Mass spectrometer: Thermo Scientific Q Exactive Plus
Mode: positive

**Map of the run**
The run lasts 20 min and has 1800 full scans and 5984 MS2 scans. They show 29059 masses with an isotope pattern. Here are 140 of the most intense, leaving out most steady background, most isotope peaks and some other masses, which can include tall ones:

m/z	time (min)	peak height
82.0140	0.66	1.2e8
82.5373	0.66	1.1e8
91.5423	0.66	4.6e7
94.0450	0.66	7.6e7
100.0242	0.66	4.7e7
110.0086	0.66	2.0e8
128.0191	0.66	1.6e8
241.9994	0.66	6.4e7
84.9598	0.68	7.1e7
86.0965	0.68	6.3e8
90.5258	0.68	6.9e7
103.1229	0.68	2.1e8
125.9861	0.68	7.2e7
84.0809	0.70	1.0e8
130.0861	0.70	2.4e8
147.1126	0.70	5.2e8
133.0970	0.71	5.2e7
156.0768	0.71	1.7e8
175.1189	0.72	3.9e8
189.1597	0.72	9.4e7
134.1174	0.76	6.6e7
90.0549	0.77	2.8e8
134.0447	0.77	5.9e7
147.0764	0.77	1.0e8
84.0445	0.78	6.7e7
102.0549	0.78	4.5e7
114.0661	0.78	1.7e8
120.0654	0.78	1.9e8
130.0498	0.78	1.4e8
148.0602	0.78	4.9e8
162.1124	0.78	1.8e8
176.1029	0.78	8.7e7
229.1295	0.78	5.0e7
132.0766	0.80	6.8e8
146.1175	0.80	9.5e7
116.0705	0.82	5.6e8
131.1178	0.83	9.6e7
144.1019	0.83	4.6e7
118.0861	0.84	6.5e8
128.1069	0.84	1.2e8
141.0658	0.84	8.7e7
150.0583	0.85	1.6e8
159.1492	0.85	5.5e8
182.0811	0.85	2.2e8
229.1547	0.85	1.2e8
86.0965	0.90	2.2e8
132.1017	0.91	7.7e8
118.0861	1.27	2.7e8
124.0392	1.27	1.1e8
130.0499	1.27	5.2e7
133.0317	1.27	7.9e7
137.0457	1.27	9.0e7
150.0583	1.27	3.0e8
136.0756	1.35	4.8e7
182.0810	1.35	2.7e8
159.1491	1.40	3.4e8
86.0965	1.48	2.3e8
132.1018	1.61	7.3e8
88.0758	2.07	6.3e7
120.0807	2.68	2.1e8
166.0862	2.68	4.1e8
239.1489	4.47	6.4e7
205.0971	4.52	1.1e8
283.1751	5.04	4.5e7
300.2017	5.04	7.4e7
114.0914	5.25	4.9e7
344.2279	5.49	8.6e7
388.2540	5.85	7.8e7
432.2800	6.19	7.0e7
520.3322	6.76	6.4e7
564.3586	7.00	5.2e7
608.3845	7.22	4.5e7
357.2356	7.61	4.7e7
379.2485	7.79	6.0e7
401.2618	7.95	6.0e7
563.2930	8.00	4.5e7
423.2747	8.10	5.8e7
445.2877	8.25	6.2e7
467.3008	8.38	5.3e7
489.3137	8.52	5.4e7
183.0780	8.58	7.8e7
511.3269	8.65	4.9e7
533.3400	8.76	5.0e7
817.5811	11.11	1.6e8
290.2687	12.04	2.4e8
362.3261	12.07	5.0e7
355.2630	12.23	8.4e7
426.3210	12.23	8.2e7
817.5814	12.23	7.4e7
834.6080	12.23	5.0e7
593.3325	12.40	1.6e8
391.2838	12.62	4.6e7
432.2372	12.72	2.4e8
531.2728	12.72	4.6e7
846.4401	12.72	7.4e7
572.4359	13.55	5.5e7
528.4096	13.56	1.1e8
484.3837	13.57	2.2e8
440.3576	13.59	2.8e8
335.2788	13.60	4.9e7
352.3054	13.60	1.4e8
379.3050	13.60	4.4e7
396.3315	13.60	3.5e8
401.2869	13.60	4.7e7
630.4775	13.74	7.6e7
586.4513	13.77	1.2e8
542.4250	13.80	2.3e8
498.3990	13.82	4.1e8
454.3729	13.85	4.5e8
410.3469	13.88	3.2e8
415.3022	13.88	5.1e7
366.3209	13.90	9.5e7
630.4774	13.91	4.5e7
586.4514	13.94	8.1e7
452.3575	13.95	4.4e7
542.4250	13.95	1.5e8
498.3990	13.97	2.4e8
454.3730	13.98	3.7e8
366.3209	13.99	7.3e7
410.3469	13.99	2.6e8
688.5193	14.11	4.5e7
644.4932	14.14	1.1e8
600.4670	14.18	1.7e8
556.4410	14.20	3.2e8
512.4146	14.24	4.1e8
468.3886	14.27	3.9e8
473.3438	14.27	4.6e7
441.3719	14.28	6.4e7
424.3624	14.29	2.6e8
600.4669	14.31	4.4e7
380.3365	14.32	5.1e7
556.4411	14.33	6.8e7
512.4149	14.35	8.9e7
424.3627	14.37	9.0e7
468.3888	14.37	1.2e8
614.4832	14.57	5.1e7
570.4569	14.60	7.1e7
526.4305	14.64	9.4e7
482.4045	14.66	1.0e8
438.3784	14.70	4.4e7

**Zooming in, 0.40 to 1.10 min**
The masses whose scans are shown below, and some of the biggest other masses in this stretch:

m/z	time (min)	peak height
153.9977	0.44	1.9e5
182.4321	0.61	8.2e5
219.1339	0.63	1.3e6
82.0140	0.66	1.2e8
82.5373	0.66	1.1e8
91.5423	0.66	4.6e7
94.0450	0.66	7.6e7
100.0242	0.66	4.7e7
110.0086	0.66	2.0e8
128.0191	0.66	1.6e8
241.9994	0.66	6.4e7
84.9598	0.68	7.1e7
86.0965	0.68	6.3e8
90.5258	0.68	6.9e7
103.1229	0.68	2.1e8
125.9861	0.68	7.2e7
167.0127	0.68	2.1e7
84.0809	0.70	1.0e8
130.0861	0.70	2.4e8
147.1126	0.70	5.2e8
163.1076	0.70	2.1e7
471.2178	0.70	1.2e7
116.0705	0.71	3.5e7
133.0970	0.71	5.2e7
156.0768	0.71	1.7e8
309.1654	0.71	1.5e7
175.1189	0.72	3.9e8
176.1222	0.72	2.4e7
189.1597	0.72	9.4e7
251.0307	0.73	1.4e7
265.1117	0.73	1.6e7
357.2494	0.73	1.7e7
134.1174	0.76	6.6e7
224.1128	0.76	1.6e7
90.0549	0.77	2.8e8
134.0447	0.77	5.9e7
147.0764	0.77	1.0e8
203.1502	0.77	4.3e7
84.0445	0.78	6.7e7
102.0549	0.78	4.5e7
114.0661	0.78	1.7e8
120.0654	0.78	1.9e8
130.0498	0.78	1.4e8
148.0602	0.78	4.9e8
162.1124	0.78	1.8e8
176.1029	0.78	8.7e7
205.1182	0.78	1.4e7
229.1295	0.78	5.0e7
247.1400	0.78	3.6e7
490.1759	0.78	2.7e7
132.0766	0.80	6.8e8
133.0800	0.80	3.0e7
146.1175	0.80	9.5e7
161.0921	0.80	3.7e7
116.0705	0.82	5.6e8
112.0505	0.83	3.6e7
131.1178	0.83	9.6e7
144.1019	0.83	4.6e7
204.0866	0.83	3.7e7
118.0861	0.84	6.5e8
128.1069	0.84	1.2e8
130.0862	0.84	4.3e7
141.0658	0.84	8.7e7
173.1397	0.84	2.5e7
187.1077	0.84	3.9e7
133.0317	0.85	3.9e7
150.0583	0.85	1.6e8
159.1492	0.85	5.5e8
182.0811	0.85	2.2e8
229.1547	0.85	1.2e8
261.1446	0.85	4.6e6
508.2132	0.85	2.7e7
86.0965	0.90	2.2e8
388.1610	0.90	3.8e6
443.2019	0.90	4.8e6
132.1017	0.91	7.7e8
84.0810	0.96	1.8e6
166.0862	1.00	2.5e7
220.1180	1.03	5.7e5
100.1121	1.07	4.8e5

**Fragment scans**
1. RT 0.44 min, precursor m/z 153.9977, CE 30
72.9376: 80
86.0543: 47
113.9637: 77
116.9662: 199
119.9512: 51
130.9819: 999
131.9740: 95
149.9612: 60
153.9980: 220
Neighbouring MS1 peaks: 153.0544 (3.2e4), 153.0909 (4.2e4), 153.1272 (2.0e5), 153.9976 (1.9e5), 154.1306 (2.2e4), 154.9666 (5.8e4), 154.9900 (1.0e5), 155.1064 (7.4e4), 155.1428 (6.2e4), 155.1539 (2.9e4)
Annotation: Likely inorganic or metal-containing ion. (p = 0.80)

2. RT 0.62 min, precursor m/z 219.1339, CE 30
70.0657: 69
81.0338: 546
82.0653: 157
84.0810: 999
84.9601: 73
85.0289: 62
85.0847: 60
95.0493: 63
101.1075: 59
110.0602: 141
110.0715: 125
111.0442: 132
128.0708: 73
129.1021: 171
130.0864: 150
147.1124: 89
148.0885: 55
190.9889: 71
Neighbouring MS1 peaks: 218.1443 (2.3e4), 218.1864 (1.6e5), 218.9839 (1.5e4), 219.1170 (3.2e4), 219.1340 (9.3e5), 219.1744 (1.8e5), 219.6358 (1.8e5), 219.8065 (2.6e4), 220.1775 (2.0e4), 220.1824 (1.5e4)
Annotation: Best ion formula, uncertain: C9H19N2O4+. (p = 0.88).
Annotated peaks: m/z 70.0657 C4H8N+ | m/z 81.0338 C5H5O+ | m/z 82.0653 C5H8N+ | m/z 84.0810 C5H10N+ | m/z 85.0289 C4H5O2+ | m/z 95.0493 C6H7O+ | m/z 101.1075 C5H13N2+ | m/z 110.0602 C6H8NO+ | m/z 111.0442 C6H7O2+ | m/z 128.0708 C6H10NO2+ (loss of C3H9NO2) | m/z 129.1021 C6H13N2O+ (loss of C3H6O3) | m/z 130.0864 C6H12NO2+ (loss of C3H7NO2) | m/z 147.1124 C6H15N2O2+ (loss of C3H4O2)

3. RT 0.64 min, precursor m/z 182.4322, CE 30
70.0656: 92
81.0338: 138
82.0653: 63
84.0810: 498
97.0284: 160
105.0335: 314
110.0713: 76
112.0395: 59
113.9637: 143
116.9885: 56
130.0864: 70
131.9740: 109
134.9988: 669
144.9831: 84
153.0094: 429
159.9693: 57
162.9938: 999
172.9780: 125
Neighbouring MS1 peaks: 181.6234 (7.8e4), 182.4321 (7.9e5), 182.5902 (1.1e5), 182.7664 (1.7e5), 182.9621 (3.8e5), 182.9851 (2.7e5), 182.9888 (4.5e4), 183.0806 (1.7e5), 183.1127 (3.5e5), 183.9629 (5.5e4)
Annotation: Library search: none. No confident formula. The spectrum may be mixed.

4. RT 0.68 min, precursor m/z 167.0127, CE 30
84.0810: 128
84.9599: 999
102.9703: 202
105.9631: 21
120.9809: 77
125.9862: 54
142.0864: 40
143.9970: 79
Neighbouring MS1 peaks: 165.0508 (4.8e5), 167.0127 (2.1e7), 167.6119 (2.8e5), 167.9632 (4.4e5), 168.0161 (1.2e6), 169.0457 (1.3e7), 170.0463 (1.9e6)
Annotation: Likely inorganic or metal-containing ion. (p = 0.80)

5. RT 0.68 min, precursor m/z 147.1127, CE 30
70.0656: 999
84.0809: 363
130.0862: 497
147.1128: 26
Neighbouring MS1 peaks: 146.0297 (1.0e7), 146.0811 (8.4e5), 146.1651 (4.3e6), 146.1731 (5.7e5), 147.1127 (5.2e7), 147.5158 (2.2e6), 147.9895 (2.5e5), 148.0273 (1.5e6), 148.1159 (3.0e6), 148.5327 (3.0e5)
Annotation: Composition C6H15N2O2+; not identified further. (p = 0.99).
Annotated peaks: m/z 70.0656 C4H8N+ (loss of C2H7NO2) | m/z 84.0809 C5H10N+ (loss of CH5NO2) | m/z 130.0862 C6H12NO2+ (loss of NH3) | m/z 147.1128 C6H15N2O2+ precursor

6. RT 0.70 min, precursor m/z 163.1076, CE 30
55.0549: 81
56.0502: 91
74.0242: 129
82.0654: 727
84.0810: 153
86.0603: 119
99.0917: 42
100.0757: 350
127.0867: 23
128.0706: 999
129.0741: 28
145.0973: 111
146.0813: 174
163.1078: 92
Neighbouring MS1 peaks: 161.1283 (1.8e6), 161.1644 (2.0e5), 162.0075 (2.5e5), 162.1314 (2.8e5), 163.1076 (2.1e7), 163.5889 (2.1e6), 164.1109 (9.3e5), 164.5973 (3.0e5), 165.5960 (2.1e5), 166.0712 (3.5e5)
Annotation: Neutral formula C6H14N2O3 ([M+H]+); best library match 5-hydroxylysine, SMILES NCC(O)CCC(N)C(=O)O.
Annotated peaks: m/z 55.0549 C4H7+ | m/z 56.0502 C3H6N+ | m/z 74.0242 C2H4NO2+ (loss of C4H11NO) | m/z 82.0654 C5H8N+ | m/z 84.0810 C5H10N+ (loss of CH5NO3) | m/z 99.0917 C5H11N2+ (loss of CH2O2 + H2O) | m/z 100.0757 C5H10NO+ (loss of CH5NO2) | m/z 127.0867 C6H11N2O+ (loss of 2 H2O) | m/z 128.0706 C6H10NO2+ (loss of H2O + NH3) | m/z 145.0973 C6H13N2O2+ (loss of H2O) | m/z 146.0813 C6H12NO3+ (loss of NH3) | m/z 163.1078 C6H15N2O3+ precursor

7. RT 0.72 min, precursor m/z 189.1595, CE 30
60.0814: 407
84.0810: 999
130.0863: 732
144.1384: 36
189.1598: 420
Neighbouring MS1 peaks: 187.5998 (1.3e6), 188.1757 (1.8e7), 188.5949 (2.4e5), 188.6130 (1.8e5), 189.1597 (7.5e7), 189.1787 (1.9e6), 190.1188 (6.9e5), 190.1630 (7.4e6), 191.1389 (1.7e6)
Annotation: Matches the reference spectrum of Nepsilon,nepsilon,nepsilon-trimethyllysine. Formula C9H20N2O2, ion [M+H]+, structure C[N+](C)(C)CCCCC(N)C(=O)[O-].
Annotated peaks: m/z 60.0814 C3H10N+ protonated trimethylamine | m/z 84.0810 C5H10N+ | m/z 130.0863 C6H12NO2+ (loss of C3H9N) | m/z 144.1384 C8H18NO+ (loss of CH3NO) | m/z 189.1598 C9H21N2O2+ precursor

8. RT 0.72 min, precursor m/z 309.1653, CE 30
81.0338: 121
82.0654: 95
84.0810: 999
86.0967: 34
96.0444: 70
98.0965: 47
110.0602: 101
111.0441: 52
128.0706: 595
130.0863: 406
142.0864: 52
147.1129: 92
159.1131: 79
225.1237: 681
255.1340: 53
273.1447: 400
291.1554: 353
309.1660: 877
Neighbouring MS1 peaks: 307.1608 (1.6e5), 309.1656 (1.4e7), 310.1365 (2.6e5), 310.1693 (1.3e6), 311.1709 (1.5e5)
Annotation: Neutral formula C12H24N2O7 ([M+H]+); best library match fructosyl-lysine, SMILES NC(CCCCNCC(=O)C(O)C(O)C(O)CO)C(=O)O.
Annotated peaks: m/z 81.0338 C5H5O+ | m/z 82.0654 C5H8N+ | m/z 84.0810 C5H10N+ | m/z 86.0967 C5H12N+ | m/z 96.0444 C5H6NO+ | m/z 98.0965 C6H12N+ | m/z 110.0602 C6H8NO+ | m/z 111.0441 C6H7O2+ | m/z 128.0706 C6H10NO2+ | m/z 130.0863 C6H12NO2+ | m/z 147.1129 C6H15N2O2+ | m/z 159.1131 C7H15N2O2+ | m/z 225.1237 C11H17N2O3+ | m/z 255.1340 C12H19N2O4+ (loss of 3 H2O) | m/z 273.1447 C12H21N2O5+ (loss of 2 H2O) | m/z 291.1554 C12H23N2O6+ (loss of H2O) | m/z 309.1660 C12H25N2O7+ precursor

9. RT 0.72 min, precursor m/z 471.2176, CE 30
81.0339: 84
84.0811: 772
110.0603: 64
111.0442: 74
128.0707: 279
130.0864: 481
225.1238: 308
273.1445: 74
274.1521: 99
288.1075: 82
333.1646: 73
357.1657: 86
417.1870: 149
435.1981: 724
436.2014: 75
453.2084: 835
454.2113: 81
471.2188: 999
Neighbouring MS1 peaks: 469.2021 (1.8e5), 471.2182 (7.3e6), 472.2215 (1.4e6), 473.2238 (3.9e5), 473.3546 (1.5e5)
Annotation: [M+H]+ of C18H34N2O12; a weak lead is O=C(O)C(CCCCNCC(=O)C(O)C(O)C(O)CO)NCC(=O)C(O)C(O)C(O)CO or something close to it. (p = 0.50).
Annotated peaks: m/z 81.0339 C5H5O+ | m/z 84.0811 C5H10N+ | m/z 110.0603 C6H8NO+ | m/z 111.0442 C6H7O2+ | m/z 128.0707 C6H10NO2+ | m/z 130.0864 C6H12NO2+ | m/z 225.1238 C11H17N2O3+ | m/z 273.1445 C12H21N2O5+ | m/z 333.1646 C14H25N2O7+ | m/z 357.1657 C16H25N2O7+ | m/z 417.1870 C18H29N2O9+ (loss of 3 H2O) | m/z 435.1981 C18H31N2O10+ (loss of 2 H2O) | m/z 453.2084 C18H33N2O11+ (loss of H2O) | m/z 471.2188 C18H35N2O12+ precursor
Possible structures for C18H34N2O12 [M+H]+ (probability): O=C(O)C(CCCCNCC(=O)C(O)C(O)C(O)CO)NCC(=O)C(O)C(O)C(O)CO: 0.18 | NC(CCCCNCC1(O)OCC(O)C(OC2OC(CO)C(O)C(O)C2O)C1O)C(=O)O: 0.12 | NC(CCCCNCC(=O)C(O)C(OC1OC(CO)C(O)C(O)C1O)C(O)CO)C(=O)O: 0.08 | not listed: 0.62

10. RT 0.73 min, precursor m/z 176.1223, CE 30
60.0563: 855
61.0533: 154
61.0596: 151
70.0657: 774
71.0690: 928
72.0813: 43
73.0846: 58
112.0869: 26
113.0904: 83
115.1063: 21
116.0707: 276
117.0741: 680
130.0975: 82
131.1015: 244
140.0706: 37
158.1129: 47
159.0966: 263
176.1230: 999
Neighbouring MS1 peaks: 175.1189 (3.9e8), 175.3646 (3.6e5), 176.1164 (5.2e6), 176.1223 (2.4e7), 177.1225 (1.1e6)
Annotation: Composition C6H15N4O2+; not identified further. The selected precursor is its M+1 isotope peak.

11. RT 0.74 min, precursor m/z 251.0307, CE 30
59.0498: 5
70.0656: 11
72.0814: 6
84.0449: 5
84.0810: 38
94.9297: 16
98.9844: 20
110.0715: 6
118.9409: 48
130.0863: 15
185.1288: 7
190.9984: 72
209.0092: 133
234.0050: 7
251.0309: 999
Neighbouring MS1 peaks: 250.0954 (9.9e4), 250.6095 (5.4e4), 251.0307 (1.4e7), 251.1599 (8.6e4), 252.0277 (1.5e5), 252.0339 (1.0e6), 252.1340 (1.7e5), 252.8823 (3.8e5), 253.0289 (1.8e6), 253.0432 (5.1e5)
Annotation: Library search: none. No confident formula.

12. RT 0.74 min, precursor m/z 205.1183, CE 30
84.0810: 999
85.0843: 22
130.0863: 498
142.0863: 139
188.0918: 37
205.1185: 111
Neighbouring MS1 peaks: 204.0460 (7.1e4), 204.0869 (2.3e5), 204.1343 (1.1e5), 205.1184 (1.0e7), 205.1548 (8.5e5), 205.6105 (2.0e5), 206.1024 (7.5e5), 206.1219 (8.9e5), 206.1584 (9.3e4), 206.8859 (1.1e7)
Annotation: [M+H]+ of C8H16N2O4, probably CML - carboxymethyl lysine, NC(CCCCNCC(=O)O)C(=O)O. (p = 0.73).
Annotated peaks: m/z 84.0810 C5H10N+ | m/z 130.0863 C6H12NO2+ (loss of C2H5NO2) | m/z 142.0863 C7H12NO2+ (loss of CH5NO2) | m/z 205.1185 C8H17N2O4+ precursor
Possible structures for C8H16N2O4 [M+H]+ (probability): CML - carboxymethyl lysine, NC(CCCCNCC(=O)O)C(=O)O: 0.73 | N-(1-Carboxymethyl)-lysine, NCCCCC(NCC(=O)O)C(=O)O: 0.05 | not listed: 0.22

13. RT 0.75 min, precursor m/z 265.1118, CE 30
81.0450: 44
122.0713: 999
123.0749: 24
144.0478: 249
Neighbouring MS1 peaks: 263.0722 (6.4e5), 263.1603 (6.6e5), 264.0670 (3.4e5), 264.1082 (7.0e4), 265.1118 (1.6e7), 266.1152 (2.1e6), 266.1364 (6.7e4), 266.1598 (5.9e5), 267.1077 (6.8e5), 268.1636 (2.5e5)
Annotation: Composition C12H17N4OS+; not identified further. (p = 1.00).
Annotated peaks: m/z 81.0450 C4H5N2+ | m/z 122.0713 C6H8N3+ | m/z 144.0478 C6H10NOS+

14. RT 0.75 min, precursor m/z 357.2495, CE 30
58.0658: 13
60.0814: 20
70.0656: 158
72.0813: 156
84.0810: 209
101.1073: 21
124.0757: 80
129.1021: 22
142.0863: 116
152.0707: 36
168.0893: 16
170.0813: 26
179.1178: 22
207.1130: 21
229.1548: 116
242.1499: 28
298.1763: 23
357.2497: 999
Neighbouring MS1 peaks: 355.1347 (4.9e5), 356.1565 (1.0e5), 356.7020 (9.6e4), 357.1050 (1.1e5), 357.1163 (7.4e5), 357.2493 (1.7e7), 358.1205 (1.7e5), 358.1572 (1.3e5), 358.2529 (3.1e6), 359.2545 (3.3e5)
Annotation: Ion C17H33N4O4+, likely [M+H]+ of C17H32N4O4; structure open. The call may need more than this one scan. (p = 0.70).
Annotated peaks: m/z 58.0658 C3H8N+ | m/z 60.0814 C3H10N+ | m/z 70.0656 C4H8N+ | m/z 72.0813 C4H10N+ | m/z 84.0810 C5H10N+ | m/z 101.1073 C5H13N2+ | m/z 124.0757 C7H10NO+ | m/z 129.1021 C6H13N2O+ | m/z 142.0863 C7H12NO2+ | m/z 152.0707 C8H10NO2+ | m/z 170.0813 C8H12NO3+ | m/z 179.1178 C10H15N2O+ | m/z 229.1548 C11H21N2O3+ | m/z 242.1499 C11H20N3O3+ | m/z 298.1763 C14H24N3O4+ (loss of C3H9N) | m/z 357.2497 C17H33N4O4+ precursor

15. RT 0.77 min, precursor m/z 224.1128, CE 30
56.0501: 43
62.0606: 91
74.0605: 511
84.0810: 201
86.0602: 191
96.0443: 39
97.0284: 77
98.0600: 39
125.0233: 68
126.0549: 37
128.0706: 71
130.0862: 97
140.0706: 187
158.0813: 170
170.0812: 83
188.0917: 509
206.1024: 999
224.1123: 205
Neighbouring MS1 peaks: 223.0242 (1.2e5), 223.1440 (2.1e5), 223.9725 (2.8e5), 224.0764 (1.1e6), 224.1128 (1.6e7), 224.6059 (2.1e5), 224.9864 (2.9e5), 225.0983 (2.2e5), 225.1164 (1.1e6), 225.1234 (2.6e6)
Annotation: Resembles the [M+H]+ spectrum of a known compound (CC(CO)NC(C=O)C(O)C(O)C(O)CO, m/z 238.1285); the precursor differs by -CH2. That gives C8H17NO6 ([M+H]+). Suggests one CH2 fewer (demethylated form or lower homolog). The formula is firmer than the structure.
Annotated peaks: m/z 62.0606 C2H8NO+ | m/z 74.0605 C3H8NO+ | m/z 84.0810 C5H10N+ | m/z 86.0602 C4H8NO+ | m/z 97.0284 C5H5O2+ | m/z 98.0600 C5H8NO+ | m/z 126.0549 C6H8NO2+ | m/z 128.0706 C6H10NO2+ | m/z 130.0862 C6H12NO2+ (loss of C2H6O4) | m/z 140.0706 C7H10NO2+ | m/z 158.0813 C7H12NO3+ | m/z 170.0812 C8H12NO3+ (loss of 3 H2O) | m/z 188.0917 C8H14NO4+ (loss of 2 H2O) | m/z 206.1024 C8H16NO5+ (loss of H2O) | m/z 224.1123 C8H18NO6+ precursor

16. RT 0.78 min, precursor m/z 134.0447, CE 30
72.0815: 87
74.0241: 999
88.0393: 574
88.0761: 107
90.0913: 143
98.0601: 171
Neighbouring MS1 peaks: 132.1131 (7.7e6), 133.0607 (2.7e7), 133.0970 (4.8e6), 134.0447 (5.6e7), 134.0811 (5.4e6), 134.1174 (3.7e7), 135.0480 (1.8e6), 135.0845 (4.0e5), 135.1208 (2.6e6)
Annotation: [M+H]+ of C4H7NO4: Aspartic acid, NC(CC(=O)O)C(=O)O. (p = 0.90).
Annotated peaks: m/z 74.0241 C2H4NO2+ (loss of C2H4O2) | m/z 88.0393 C3H6NO2+ (loss of CH2O2)
Possible structures for C4H7NO4 [M+H]+ (probability): Aspartic acid, NC(CC(=O)O)C(=O)O: 0.90 | not listed: 0.10

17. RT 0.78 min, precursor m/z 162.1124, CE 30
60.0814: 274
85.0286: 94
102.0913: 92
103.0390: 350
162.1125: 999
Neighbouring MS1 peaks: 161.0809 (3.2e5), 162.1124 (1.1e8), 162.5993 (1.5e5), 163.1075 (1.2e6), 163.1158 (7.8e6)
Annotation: Composition C7H16NO3+; not identified further. (p = 1.00).
Annotated peaks: m/z 60.0814 C3H10N+ | m/z 85.0286 C4H5O2+ | m/z 102.0913 C5H12NO+ (loss of C2H4O2) | m/z 103.0390 C4H7O3+ (loss of C3H9N) | m/z 162.1125 C7H16NO3+ precursor

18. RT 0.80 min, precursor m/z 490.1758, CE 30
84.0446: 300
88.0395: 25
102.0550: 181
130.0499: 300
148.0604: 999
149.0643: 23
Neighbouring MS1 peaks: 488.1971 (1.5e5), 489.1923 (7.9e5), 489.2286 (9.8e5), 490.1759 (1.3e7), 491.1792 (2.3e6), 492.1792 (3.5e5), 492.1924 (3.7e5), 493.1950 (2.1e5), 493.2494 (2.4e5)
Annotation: Likely magnesium adduct ion: MgC17H30N4O11+. (p = 0.56)

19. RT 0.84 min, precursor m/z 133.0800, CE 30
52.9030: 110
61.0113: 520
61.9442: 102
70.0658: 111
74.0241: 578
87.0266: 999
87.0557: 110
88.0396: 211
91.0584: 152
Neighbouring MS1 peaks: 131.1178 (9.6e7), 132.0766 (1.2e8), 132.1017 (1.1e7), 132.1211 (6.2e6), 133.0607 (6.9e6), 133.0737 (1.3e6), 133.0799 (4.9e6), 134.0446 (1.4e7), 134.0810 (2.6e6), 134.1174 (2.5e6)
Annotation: Composition C4H10N3O2+; not identified further. The selected precursor is its M+1 isotope peak. The spectrum may be mixed.

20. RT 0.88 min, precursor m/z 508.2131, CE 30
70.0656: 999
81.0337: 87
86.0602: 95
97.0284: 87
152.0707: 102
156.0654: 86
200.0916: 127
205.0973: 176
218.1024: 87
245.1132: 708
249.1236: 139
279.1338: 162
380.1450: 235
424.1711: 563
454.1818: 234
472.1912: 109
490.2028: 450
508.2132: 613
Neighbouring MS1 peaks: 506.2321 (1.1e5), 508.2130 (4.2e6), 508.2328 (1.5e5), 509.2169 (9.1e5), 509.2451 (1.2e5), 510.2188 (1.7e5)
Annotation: Ion C20H34N3O12+, likely [M+H]+ of C20H33N3O12; structure open. (p = 0.89).
Annotated peaks: m/z 70.0656 C4H8N+ | m/z 81.0337 C5H5O+ | m/z 86.0602 C4H8NO+ | m/z 97.0284 C5H5O2+ | m/z 152.0707 C8H10NO2+ | m/z 156.0654 C7H10NO3+ | m/z 200.0916 C9H14NO4+ | m/z 205.0973 C11H13N2O2+ | m/z 218.1024 C9H16NO5+ | m/z 245.1132 C10H17N2O5+ | m/z 249.1236 C13H17N2O3+ | m/z 279.1338 C14H19N2O4+ | m/z 380.1450 C17H22N3O7+ | m/z 424.1711 C19H26N3O8+ | m/z 454.1818 C20H28N3O9+ (loss of 3 H2O) | m/z 472.1912 C20H30N3O10+ (loss of 2 H2O) | m/z 490.2028 C20H32N3O11+ (loss of H2O) | m/z 508.2132 C20H34N3O12+ precursor
Possible structures for C20H33N3O12 [M+H]+ (probability): CC(O)C(NCC(=O)C(O)C(O)C(O)CO)C(=O)N1CCCC1C(=O)NC(CCC(=O)O)C(=O)O (in silico): 0.13 | not listed: 0.87

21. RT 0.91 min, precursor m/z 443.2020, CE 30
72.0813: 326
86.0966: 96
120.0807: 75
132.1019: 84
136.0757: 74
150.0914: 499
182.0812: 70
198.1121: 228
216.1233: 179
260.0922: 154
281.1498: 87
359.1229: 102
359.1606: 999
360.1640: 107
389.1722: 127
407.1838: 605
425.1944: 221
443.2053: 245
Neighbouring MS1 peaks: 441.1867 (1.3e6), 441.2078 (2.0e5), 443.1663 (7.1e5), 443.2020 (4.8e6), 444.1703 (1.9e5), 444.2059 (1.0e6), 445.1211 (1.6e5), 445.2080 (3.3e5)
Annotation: Ion C20H31N2O9+, likely [M+H]+ of C20H30N2O9; structure open. (p = 0.82).
Annotated peaks: m/z 72.0813 C4H10N+ | m/z 86.0966 C5H12N+ | m/z 120.0807 C8H10N+ | m/z 132.1019 C6H14NO2+ | m/z 136.0757 C8H10NO+ | m/z 150.0914 C9H12NO+ | m/z 182.0812 C9H12NO3+ | m/z 198.1121 C10H16NO3+ | m/z 216.1233 C10H18NO4+ | m/z 281.1498 C14H21N2O4+ | m/z 359.1229 C18H19N2O6+ | m/z 359.1606 C19H23N2O5+ | m/z 389.1722 C20H25N2O6+ (loss of 3 H2O) | m/z 443.2053 C20H31N2O9+ precursor
Possible structures for C20H30N2O9 [M+H]+ (probability): CC(C)C(NCC1(O)OCC(O)C(O)C1O)C(=O)NC(Cc1ccc(O)cc1)C(=O)O: 0.10 | CC(C)C(NCC(=O)C(O)C(O)C(O)CO)C(=O)NC(Cc1ccc(O)cc1)C(=O)O (in silico): 0.06 | not listed: 0.84

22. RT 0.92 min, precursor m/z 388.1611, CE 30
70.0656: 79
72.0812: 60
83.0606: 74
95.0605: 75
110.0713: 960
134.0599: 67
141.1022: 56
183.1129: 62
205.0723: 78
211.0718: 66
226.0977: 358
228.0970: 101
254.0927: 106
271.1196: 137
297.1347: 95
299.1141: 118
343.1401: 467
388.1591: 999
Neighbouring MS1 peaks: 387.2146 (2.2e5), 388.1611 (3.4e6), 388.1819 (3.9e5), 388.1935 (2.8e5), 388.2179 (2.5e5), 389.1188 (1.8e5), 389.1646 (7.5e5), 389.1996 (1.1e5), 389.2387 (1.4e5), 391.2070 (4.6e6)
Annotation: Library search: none. Formula candidates: C18H22N5O5+ 0.62. If right, neutral C18H21N5O5, [M+H]+. Assuming C18H22N5O5+: assigned ions: 343.1401 C17H19N4O4+, 299.1141 C15H15N4O3+, 297.1347 C16H17N4O2+, 271.1196 C14H15N4O2+, 254.0927 C14H12N3O2+, 228.0970 C9H14N3O4+, 226.0977 C13H12N3O+, 211.0718 C9H11N2O4+, 205.0723 C9H9N4O2+, 183.1129 C9H15N2O2+, 141.1022 C7H13N2O+, 134.0599 C8H8NO+, 110.0713 C5H8N3+, 95.0605 C5H7N2+, 83.0606 C4H7N2+, 72.0812 C4H10N+, 70.0656 C4H8N+. Precursor loses CH3NO to 343.1401.

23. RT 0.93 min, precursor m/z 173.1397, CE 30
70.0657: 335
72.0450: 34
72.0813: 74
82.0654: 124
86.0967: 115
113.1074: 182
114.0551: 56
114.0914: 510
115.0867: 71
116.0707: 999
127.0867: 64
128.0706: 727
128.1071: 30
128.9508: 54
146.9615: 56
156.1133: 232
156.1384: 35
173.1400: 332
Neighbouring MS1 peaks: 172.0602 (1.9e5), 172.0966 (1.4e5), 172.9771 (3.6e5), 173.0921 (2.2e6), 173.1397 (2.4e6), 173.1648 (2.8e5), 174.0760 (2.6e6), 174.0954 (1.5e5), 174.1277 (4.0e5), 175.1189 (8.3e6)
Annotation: Composition C7H17N4O+; not identified further. The spectrum may be mixed.

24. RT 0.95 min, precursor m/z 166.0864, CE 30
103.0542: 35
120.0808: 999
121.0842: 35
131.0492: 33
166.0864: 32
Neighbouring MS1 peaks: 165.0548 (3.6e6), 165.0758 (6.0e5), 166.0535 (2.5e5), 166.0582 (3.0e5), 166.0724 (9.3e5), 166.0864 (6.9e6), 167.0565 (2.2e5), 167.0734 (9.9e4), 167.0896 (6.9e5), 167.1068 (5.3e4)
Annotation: Neutral formula C9H11NO2 ([M+H]+); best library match Phenylalanine, SMILES C(=O)(O)C(N)Cc1ccccc1. A positional isomer or stereoisomer could give the same spectrum.
Annotated peaks: m/z 103.0542 C8H7+ (loss of CH5NO2) | m/z 120.0808 C8H10N+ (loss of CH2O2) | m/z 131.0492 C9H7O+ (loss of H2O + NH3) | m/z 166.0864 C9H12NO2+ precursor

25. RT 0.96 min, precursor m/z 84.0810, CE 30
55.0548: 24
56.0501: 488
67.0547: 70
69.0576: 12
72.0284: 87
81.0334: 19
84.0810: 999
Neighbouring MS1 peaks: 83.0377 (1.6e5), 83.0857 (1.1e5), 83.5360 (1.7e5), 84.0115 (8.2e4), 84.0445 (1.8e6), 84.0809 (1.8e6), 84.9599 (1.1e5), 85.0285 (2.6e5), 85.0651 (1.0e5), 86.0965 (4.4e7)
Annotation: Composition C5H10N+; not identified further. (p = 1.00).
Annotated peaks: m/z 55.0548 C4H7+ (loss of CH3N) | m/z 56.0501 C3H6N+ (loss of C2H4) | m/z 67.0547 C5H7+ (loss of NH3) | m/z 84.0810 C5H10N+ precursor

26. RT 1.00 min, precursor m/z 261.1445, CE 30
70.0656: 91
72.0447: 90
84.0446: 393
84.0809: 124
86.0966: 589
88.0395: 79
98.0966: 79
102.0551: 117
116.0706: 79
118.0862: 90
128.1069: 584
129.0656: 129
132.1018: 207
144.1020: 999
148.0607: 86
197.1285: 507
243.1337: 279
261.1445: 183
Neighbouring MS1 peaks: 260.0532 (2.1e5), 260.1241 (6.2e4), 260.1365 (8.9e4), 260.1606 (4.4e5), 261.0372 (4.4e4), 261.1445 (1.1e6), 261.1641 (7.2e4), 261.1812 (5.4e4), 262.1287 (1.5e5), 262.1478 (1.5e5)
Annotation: Ion C11H21N2O5+, likely [M+H]+ of C11H20N2O5; structure open. (p = 0.98). Class: Carboxylic acids and derivatives.
Annotated peaks: m/z 70.0656 C4H8N+ | m/z 72.0447 C3H6NO+ | m/z 84.0446 C4H6NO+ | m/z 84.0809 C5H10N+ | m/z 86.0966 C5H12N+ | m/z 88.0395 C3H6NO2+ | m/z 98.0966 C6H12N+ | m/z 102.0551 C4H8NO2+ | m/z 116.0706 C5H10NO2+ | m/z 118.0862 C5H12NO2+ | m/z 128.1069 C7H14NO+ | m/z 129.0656 C5H9N2O2+ | m/z 132.1018 C6H14NO2+ | m/z 144.1020 C7H14NO2+ | m/z 148.0607 C5H10NO4+ | m/z 197.1285 C10H17N2O2+ (loss of CH2O2 + H2O) | m/z 243.1337 C11H19N2O4+ (loss of H2O) | m/z 261.1445 C11H21N2O5+ precursor

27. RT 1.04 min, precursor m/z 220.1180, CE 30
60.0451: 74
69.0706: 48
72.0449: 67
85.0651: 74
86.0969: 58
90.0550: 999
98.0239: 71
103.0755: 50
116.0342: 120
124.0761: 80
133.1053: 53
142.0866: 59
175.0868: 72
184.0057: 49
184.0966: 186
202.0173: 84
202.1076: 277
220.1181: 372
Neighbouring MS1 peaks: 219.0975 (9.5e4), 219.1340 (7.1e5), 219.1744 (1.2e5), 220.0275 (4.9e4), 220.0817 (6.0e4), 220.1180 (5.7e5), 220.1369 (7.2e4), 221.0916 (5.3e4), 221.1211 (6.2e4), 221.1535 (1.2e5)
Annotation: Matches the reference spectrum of pantothenic acid. Formula C9H17NO5, ion [M+H]+, structure CC(C)(CO)C(O)C(=O)NCCC(=O)O.
Annotated peaks: m/z 69.0706 C5H9+ | m/z 72.0449 C3H6NO+ | m/z 85.0651 C5H9O+ | m/z 86.0969 C5H12N+ | m/z 90.0550 C3H8NO2+ | m/z 98.0239 C4H4NO2+ | m/z 103.0755 C5H11O2+ | m/z 116.0342 C4H6NO3+ | m/z 124.0761 C7H10NO+ | m/z 142.0866 C7H12NO2+ (loss of C2H6O3) | m/z 184.0966 C9H14NO3+ (loss of 2 H2O) | m/z 202.1076 C9H16NO4+ (loss of H2O) | m/z 220.1181 C9H18NO5+ precursor

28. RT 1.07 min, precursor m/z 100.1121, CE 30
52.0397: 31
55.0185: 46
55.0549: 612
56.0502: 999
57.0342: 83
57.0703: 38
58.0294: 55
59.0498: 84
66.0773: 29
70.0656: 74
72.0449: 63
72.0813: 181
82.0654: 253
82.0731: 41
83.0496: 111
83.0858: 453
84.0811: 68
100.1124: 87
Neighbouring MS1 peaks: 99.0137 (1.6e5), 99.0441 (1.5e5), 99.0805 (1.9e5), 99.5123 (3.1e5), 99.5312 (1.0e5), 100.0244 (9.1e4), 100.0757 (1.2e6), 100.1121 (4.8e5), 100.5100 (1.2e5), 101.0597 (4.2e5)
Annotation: Ion C6H14N+, likely [M+H]+ of C6H13N; structure open. (p = 0.97).
Annotated peaks: m/z 55.0549 C4H7+ (loss of C2H7N) | m/z 56.0502 C3H6N+ (loss of C3H8) | m/z 70.0656 C4H8N+ (loss of C2H6) | m/z 72.0813 C4H10N+ (loss of C2H4) | m/z 83.0858 C6H11+ (loss of NH3) | m/z 84.0811 C5H10N+ (loss of CH4) | m/z 100.1124 C6H14N+ precursor
Possible structures for C6H13N [M+H]+ (probability): Cyclohexylamine, NC1CCCCC1: 0.44 | not listed: 0.56

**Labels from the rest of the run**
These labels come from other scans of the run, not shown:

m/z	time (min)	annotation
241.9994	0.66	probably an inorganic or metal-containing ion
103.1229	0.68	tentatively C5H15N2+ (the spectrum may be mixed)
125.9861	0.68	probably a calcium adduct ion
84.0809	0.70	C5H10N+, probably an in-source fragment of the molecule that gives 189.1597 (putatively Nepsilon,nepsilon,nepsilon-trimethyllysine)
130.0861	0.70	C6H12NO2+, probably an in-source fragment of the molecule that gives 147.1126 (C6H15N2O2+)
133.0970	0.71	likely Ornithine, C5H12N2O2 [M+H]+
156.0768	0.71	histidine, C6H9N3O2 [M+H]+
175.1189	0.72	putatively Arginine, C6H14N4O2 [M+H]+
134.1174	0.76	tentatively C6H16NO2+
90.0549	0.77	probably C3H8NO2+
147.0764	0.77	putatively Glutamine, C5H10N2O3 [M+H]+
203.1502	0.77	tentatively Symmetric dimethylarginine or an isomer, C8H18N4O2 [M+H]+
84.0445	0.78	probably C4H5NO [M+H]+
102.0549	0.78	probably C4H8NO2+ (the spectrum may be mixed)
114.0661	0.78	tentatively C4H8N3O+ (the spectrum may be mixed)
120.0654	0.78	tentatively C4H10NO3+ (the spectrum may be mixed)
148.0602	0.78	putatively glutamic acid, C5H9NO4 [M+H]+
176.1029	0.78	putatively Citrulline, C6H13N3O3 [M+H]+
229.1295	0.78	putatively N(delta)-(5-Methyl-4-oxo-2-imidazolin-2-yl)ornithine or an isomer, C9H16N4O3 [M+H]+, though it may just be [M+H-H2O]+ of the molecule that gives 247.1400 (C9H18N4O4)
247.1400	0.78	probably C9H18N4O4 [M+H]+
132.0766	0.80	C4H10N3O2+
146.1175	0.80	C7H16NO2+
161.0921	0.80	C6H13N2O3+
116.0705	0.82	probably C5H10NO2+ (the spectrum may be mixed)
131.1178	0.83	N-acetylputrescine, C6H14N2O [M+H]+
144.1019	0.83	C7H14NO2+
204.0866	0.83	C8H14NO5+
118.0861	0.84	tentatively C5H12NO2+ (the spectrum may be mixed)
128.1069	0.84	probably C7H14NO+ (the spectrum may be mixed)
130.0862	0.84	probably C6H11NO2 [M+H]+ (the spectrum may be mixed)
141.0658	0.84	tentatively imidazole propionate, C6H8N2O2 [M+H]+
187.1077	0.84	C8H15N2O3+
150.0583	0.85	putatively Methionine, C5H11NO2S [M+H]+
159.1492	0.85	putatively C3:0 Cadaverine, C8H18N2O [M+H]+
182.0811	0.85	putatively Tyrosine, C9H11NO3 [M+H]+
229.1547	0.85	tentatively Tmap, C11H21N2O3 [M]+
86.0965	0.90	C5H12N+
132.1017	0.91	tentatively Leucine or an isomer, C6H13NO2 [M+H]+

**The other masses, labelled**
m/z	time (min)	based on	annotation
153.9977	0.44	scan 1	probably an inorganic or metal-containing ion
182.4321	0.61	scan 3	not assigned
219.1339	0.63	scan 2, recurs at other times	tentatively C9H19N2O4+ (perhaps background, or a peak's tail)
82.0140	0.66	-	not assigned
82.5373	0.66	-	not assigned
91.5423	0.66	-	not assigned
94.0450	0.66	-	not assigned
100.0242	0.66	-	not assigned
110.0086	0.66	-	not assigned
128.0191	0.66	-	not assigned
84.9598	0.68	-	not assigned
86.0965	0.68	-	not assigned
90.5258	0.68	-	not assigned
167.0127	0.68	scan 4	probably an inorganic or metal-containing ion
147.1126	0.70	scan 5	C6H15N2O2+
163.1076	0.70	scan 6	putatively 5-hydroxylysine, C6H14N2O3 [M+H]+
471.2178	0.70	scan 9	tentatively O=C(O)C(CCCCNCC(=O)C(O)C(O)C(O)CO)NCC(=O)C(O)C(O)C(O)CO or an isomer, C18H34N2O12 [M+H]+
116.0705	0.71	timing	probably [M+H-NH3]+ of the molecule that gives 133.0970 (likely Ornithine)
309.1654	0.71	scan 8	putatively fructosyl-lysine, C12H24N2O7 [M+H]+
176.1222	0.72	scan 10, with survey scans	probably an isotope peak of 175.1189
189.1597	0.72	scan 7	putatively Nepsilon,nepsilon,nepsilon-trimethyllysine, C9H20N2O2 [M+H]+
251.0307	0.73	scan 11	not assigned
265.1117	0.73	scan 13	C12H17N4OS+
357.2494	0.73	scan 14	probably C17H32N4O4 [M+H]+
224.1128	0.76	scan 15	probably C8H17NO6 [M+H]+
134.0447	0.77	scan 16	Aspartic acid, C4H7NO4 [M+H]+
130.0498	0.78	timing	probably [M+H-NH3]+ of the molecule that gives 147.0764 (putatively Glutamine)
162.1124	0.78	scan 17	C7H16NO3+
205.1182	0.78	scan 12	likely CML - carboxymethyl lysine, C8H16N2O4 [M+H]+
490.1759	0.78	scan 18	probably a magnesium adduct ion
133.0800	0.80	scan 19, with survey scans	probably an isotope peak of 132.0766
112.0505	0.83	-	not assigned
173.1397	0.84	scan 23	probably C7H17N4O+ (the spectrum may be mixed)
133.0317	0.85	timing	probably [M+H-NH3]+ of the molecule that gives 150.0583 (putatively Methionine)
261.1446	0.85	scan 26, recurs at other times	probably C11H20N2O5 [M+H]+ (perhaps background, or a peak's tail)
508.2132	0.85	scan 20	probably C20H33N3O12 [M+H]+
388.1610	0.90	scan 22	not assigned
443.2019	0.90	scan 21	probably C20H30N2O9 [M+H]+
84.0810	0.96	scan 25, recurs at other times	C5H10N+ (perhaps background, or a peak's tail)
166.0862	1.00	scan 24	putatively Phenylalanine, C9H11NO2 [M+H]+
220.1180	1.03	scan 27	putatively pantothenic acid, C9H17NO5 [M+H]+
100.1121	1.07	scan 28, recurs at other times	probably C6H13N [M+H]+ (perhaps background, or a peak's tail)

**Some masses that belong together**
- At 0.71 min, 2 masses probably come from one molecule, likely Ornithine (C5H12N2O2): 133.0970 [M+H]+ and 116.0705 [M+H-NH3]+.
- At 0.72 min, 2 masses probably come from one molecule, putatively Nepsilon,nepsilon,nepsilon-trimethyllysine (C9H20N2O2): 189.1597 [M+H]+ and 84.0809 fragment.
- At 0.77 min, 2 masses probably come from one molecule, putatively Glutamine (C5H10N2O3): 147.0764 [M+H]+ and 130.0498 [M+H-NH3]+.
- At 0.85 min, 2 masses probably come from one molecule, putatively Methionine (C5H11NO2S): 150.0583 [M+H]+ and 133.0317 [M+H-NH3]+.